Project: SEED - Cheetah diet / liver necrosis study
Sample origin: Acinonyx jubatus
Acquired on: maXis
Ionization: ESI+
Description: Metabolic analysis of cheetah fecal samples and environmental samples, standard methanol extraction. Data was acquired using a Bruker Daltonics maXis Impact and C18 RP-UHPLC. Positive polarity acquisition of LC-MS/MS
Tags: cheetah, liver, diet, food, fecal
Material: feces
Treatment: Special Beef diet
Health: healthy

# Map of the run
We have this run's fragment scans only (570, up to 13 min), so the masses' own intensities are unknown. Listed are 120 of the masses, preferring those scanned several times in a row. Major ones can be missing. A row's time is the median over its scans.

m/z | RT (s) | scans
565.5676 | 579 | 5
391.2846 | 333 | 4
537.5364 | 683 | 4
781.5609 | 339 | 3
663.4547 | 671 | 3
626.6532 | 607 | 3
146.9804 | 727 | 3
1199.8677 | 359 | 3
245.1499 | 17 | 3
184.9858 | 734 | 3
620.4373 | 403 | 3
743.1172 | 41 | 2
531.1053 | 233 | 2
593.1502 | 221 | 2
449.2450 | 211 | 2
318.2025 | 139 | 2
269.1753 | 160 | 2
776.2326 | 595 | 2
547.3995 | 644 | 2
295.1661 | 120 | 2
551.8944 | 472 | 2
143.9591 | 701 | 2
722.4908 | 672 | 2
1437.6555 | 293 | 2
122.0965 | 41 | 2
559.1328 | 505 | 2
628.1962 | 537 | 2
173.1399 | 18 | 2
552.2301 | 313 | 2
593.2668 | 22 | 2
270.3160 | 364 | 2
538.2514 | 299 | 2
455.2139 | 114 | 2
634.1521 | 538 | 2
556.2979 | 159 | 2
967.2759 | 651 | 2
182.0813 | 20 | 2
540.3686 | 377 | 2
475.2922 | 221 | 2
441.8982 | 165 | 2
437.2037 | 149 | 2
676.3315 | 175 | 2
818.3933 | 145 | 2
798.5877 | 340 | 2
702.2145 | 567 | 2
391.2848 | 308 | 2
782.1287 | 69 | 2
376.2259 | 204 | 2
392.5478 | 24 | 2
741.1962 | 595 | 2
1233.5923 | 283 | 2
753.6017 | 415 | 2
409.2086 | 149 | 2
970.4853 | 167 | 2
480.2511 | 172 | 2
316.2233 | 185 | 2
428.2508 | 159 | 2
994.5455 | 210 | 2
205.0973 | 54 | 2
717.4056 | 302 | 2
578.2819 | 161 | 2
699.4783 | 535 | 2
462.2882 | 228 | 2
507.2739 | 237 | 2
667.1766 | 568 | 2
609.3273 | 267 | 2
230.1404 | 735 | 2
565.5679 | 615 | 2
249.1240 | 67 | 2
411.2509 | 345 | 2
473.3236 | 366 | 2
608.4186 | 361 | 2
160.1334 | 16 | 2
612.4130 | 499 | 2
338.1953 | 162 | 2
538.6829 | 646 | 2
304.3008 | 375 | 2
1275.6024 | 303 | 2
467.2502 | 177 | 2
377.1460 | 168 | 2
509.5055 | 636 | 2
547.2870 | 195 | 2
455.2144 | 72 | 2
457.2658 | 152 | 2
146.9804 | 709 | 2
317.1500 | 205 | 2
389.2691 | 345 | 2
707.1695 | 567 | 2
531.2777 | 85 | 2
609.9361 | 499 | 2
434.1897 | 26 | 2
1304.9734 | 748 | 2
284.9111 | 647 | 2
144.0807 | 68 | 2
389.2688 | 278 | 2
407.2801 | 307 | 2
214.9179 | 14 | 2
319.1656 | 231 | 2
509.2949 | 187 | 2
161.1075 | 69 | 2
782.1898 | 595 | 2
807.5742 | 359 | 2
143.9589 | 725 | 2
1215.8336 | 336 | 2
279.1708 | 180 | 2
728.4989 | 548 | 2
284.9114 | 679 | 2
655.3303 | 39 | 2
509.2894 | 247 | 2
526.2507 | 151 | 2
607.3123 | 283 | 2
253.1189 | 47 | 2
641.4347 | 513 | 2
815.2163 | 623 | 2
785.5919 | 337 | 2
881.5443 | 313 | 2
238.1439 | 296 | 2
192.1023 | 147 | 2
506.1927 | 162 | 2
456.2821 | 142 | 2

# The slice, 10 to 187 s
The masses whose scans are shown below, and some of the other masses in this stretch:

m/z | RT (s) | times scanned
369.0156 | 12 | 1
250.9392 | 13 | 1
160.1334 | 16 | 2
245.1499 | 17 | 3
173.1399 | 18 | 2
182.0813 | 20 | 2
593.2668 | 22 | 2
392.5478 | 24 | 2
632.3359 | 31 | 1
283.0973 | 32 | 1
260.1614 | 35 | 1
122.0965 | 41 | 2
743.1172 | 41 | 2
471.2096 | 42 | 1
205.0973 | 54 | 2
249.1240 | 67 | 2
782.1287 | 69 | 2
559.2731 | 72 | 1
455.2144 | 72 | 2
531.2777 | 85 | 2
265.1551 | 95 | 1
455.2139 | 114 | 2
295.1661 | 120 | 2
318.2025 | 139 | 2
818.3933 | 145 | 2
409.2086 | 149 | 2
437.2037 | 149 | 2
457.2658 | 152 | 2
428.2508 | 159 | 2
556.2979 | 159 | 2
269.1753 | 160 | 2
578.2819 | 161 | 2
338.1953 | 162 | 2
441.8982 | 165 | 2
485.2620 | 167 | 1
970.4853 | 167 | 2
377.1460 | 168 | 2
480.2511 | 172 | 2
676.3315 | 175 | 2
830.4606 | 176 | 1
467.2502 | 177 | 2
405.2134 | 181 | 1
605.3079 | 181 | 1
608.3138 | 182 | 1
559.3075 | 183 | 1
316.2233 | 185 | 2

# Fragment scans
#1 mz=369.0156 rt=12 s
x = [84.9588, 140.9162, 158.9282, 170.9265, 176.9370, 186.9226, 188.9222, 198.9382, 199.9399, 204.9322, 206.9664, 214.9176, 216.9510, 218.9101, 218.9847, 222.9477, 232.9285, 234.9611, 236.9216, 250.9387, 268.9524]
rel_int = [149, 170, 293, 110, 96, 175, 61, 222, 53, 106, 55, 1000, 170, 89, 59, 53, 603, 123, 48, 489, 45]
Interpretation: Likely inorganic or metal-containing ion. (p = 0.80)

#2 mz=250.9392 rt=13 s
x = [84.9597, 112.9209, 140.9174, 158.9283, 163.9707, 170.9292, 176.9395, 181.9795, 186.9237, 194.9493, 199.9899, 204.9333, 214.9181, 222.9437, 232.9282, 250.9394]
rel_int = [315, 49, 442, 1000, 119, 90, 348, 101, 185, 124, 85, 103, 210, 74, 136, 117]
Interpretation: Likely inorganic or metal-containing ion. (p = 0.80)

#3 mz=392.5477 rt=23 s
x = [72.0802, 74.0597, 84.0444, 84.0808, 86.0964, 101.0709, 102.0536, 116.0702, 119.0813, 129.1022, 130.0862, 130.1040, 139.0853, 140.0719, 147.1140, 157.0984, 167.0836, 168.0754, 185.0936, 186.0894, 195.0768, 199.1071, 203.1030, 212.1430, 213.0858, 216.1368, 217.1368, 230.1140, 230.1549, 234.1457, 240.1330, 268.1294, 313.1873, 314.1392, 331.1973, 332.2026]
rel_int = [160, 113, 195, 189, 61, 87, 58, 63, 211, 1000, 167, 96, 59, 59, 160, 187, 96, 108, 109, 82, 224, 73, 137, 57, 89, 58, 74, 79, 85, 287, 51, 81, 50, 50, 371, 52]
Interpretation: Low-mass fragments fit 130.0862 C6H12NO2+, 129.1022 C6H13N2O+, 119.0813 C4H11N2O2+, 116.0702 C5H10NO2+, 101.0709 C4H9N2O+, 86.0964 C5H12N+, 84.0808 C5H10N+, 84.0444 C4H6NO+, 74.0597 C3H8NO+, 72.0802 C4H10N+. Often a marker: 84.0808 (lysine or pipecolate immonium), 84.0444 (glutamate or glutamine fragment); isomers are possible.

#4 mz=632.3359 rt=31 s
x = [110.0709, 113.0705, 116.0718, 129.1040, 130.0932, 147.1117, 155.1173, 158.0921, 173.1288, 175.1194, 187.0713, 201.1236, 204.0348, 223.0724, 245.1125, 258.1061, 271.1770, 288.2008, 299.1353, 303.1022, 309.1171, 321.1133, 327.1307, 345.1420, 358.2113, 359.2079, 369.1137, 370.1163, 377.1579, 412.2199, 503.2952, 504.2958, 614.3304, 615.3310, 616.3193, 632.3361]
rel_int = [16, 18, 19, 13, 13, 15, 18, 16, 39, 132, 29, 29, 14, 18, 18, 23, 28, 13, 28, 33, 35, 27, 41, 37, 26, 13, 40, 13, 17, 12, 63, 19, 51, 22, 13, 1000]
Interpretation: Low-mass fragments fit 173.1288 C8H17N2O2+, 158.0921 C6H12N3O2+, 113.0705 C5H9N2O+, 110.0709 C5H8N3+.

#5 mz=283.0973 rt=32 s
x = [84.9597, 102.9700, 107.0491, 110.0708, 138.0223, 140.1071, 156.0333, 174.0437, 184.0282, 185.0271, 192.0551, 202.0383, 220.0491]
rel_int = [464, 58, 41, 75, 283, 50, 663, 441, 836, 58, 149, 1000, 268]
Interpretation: Likely calcium adduct ion: CaC11H19N2O4+. (p = 0.78)

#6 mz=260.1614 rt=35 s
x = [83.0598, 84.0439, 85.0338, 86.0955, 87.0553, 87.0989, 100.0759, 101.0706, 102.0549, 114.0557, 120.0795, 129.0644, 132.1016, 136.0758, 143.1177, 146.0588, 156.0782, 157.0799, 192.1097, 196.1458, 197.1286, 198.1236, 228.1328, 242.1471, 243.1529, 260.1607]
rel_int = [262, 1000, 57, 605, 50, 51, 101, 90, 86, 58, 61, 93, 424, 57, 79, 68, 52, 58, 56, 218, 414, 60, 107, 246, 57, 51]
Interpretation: Tentatively Gln-Leu, CC(C)CC(NC(=O)C(N)CCC(N)=O)C(=O)O or a related isomer (C11H21N3O4, [M+H]+). (p = 0.53). Class: Carboxylic acids and derivatives.
Peak assignments:
260.1607: C11H22N3O4+ (precursor)
198.1236: C9H16N3O2+
197.1286: C10H17N2O2+
143.1177: C7H15N2O+
136.0758: C8H10NO+
132.1016: C6H14NO2+
114.0557: C5H8NO2+
102.0549: C4H8NO2+
101.0706: C4H9N2O+
100.0759: C5H10NO+
87.0553: C3H7N2O+
86.0955: C5H12N+
84.0439: C4H6NO+
83.0598: C4H7N2+

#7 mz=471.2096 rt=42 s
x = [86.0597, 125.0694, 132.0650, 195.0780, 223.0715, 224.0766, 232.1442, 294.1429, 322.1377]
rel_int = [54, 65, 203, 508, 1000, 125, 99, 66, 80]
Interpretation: Low-mass fragments fit 132.0650 C5H10NO3+, 86.0597 C4H8NO+.

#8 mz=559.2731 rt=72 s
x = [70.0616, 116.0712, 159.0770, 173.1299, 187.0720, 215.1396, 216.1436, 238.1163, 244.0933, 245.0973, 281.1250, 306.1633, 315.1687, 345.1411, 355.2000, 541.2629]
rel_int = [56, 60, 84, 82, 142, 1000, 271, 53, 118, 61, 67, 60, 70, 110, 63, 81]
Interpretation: Likely formula C23H38N6O10 ([M+H]+, ion C23H39N6O10+). (p = 0.89). Class: Polypeptides.
Peak assignments:
541.2629: C23H37N6O9+
355.2000: C21H27N2O3+
345.1411: C13H21N4O7+
281.1250: C12H17N4O4+
245.0973: C6H17N2O8+
244.0933: C9H14N3O5+
215.1396: C10H19N2O3+
159.0770: C6H11N2O3+
116.0712: C5H10NO2+

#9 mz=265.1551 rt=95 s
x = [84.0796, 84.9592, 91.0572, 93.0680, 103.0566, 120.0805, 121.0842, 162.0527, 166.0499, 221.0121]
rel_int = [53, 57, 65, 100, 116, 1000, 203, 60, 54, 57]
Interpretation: Likely Phenylalanylvaline, CC(C)C(NC(=O)C(N)Cc1ccccc1)C(=O)O or a close isomer (C14H20N2O3, [M+H]+). (p = 0.74). Class: Carboxylic acids and derivatives. A better scan would help confirm this.
Peak assignments:
166.0499: C8H8NO3+
120.0805: C8H10N+

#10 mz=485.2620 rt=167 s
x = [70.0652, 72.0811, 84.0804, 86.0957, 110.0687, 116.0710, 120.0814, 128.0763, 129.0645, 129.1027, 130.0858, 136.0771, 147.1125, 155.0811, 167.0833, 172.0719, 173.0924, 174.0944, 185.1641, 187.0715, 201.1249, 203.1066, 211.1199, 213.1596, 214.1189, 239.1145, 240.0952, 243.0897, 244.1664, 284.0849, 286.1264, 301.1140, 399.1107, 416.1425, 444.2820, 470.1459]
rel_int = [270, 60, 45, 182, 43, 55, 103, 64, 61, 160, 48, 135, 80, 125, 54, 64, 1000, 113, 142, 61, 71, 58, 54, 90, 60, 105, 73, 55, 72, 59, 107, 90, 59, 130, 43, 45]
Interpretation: Low-mass fragments fit 173.0924 C7H13N2O3+, 147.1125 C6H15N2O2+, 129.1027 C6H13N2O+, 120.0814 C8H10N+, 116.0710 C5H10NO2+, 86.0957 C5H12N+, 72.0811 C4H10N+, 70.0652 C4H8N+. Often a marker: 86.0957 (leucine or isoleucine immonium), 70.0652 (proline immonium); isomers are possible.

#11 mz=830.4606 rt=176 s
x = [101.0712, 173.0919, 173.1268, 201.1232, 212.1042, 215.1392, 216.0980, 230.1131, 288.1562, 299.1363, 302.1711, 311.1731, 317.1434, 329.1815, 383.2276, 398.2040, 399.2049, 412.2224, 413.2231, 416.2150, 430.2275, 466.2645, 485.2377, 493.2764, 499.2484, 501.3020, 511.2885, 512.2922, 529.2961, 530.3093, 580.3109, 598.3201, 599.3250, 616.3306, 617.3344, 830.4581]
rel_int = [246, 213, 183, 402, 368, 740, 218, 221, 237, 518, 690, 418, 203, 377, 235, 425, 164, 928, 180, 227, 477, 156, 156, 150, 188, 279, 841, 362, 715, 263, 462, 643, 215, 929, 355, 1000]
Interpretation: Low-mass fragments fit 173.0919 C7H13N2O3+, 101.0712 C4H9N2O+.

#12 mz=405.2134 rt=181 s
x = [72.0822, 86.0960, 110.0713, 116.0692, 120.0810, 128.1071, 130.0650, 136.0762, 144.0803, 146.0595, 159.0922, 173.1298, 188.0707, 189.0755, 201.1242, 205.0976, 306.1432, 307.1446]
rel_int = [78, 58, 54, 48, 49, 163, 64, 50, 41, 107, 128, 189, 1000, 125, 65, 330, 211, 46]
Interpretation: Likely CC(C)C(N)C(=O)NC(C(=O)NC(Cc1c[nH]c2ccccc12)C(=O)O)C(C)O or a close isomer (C20H28N4O5, [M+H]+). (p = 0.72).
Peak assignments:
205.0976: C11H13N2O2+
201.1242: C9H17N2O3+
188.0707: C11H10NO2+
159.0922: C10H11N2+
146.0595: C9H8NO+
144.0803: C10H10N+
136.0762: C8H10NO+
130.0650: C9H8N+
128.1071: C7H14NO+
120.0810: C8H10N+
110.0713: C5H8N3+
86.0960: C5H12N+

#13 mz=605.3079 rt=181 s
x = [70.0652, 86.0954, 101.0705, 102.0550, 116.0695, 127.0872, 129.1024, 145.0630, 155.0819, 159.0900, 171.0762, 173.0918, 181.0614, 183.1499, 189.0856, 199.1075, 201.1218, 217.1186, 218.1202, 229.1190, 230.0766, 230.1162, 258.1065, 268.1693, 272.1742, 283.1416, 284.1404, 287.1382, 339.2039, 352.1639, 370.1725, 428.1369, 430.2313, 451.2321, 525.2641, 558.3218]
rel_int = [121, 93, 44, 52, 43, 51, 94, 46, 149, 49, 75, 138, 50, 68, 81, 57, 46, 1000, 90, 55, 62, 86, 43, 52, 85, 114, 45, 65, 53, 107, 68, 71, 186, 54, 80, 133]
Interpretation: Low-mass fragments fit 173.0918 C7H13N2O3+, 171.0762 C7H11N2O3+, 155.0819 C7H11N2O2+, 129.1024 C6H13N2O+, 127.0872 C6H11N2O+, 102.0550 C4H8NO2+, 70.0652 C4H8N+.

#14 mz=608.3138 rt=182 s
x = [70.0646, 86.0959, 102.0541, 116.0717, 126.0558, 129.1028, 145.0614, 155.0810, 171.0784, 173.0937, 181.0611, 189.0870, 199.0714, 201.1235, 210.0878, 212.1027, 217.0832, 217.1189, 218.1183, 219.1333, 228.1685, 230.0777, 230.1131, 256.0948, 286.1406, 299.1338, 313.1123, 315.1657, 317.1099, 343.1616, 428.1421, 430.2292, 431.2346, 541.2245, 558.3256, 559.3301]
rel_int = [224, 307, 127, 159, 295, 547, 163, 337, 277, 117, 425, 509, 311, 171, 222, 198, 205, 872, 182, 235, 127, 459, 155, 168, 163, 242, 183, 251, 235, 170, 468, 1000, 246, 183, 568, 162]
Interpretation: Low-mass fragments fit 129.1028 C6H13N2O+, 86.0959 C5H12N+, 70.0646 C4H8N+. Often a marker: 86.0959 (leucine or isoleucine immonium), 70.0646 (proline immonium); isomers are possible.

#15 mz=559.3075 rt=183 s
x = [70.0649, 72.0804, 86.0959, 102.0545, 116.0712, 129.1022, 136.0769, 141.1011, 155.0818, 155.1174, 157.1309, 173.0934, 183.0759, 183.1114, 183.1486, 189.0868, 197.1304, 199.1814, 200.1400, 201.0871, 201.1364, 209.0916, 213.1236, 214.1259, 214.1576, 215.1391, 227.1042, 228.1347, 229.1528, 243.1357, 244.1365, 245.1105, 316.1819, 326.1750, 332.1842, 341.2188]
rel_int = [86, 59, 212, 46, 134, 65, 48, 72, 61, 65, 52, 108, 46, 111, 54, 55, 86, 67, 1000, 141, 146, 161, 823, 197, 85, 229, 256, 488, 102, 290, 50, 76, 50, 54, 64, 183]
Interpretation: Likely formula C24H42N6O9 ([M+H]+, ion C24H43N6O9+). (p = 0.89).
Peak assignments:
341.2188: C16H29N4O4+
316.1819: C9H26N5O7+
243.1357: C12H15N6+
228.1347: C10H18N3O3+
227.1042: C11H11N6+
215.1391: C10H19N2O3+
213.1236: C10H17N2O3+
209.0916: C10H13N2O3+
201.0871: C8H13N2O4+
200.1400: C9H18N3O2+
199.1814: C11H23N2O+
189.0868: C7H13N2O4+
183.1486: C10H19N2O+
183.1114: C7H13N5O+•
183.0759: C8H11N2O3+
155.1174: C8H15N2O+
155.0818: C7H11N2O2+
129.1022: C6H13N2O+
116.0712: C5H10NO2+
102.0545: C4H8NO2+
86.0959: C5H12N+
72.0804: C4H10N+
70.0649: C4H8N+

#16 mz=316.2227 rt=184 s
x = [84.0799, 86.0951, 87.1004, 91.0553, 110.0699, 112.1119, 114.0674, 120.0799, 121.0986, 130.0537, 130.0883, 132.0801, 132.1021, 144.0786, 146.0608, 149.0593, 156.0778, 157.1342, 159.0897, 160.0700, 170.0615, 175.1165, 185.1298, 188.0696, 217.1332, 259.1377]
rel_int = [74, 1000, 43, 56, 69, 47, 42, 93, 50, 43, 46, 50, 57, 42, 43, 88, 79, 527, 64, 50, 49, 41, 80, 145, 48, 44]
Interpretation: Tentative composition C15H30N3O4+. A better scan would help confirm this.

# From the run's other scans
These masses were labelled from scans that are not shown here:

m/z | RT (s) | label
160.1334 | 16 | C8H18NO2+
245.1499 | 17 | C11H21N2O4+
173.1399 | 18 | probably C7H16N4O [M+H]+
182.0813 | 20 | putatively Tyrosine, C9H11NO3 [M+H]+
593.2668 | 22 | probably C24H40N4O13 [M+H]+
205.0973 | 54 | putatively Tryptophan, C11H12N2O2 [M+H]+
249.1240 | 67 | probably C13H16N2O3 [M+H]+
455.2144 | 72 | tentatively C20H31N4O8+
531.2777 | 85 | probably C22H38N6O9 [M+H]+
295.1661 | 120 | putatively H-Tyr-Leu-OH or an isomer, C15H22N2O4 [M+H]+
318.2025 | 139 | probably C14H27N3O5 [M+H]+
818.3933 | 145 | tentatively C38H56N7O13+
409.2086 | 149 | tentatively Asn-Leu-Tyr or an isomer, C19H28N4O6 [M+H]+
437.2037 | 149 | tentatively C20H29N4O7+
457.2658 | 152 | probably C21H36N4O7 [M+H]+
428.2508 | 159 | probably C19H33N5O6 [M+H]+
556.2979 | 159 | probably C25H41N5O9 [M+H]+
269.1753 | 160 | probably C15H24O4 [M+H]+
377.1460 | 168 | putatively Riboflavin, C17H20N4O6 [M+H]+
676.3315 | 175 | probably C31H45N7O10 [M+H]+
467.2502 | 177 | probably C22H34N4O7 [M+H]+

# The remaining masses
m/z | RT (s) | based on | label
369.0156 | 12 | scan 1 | probably an inorganic or metal-containing ion
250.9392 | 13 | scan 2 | probably an inorganic or metal-containing ion
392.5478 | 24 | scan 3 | unassigned
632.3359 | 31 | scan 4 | unassigned
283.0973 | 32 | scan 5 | probably a calcium adduct ion
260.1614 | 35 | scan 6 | tentatively Gln-Leu or an isomer, C11H21N3O4 [M+H]+
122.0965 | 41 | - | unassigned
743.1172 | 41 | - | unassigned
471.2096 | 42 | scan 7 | unassigned
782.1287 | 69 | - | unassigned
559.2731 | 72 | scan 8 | probably C23H38N6O10 [M+H]+
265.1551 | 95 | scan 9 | likely Phenylalanylvaline or an isomer, C14H20N2O3 [M+H]+
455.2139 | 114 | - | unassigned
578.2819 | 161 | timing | probably [M+Na]+ of the molecule that gives 556.2979 (C25H41N5O9)
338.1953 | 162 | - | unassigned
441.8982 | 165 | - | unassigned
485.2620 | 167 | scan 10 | unassigned
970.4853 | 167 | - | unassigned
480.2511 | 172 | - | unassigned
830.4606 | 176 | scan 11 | unassigned
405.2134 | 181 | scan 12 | likely CC(C)C(N)C(=O)NC(C(=O)NC(Cc1c[nH]c2ccccc12)C(=O)O)C(C)O or an isomer, C20H28N4O5 [M+H]+
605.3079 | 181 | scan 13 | unassigned
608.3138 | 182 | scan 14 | unassigned
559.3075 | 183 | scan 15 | probably C24H42N6O9 [M+H]+
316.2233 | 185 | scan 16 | tentatively C15H30N3O4+

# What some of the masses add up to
- At 159 s, 2 masses probably come from one molecule, C25H41N5O9: 556.2979 [M+H]+ and 578.2819 [M+Na]+.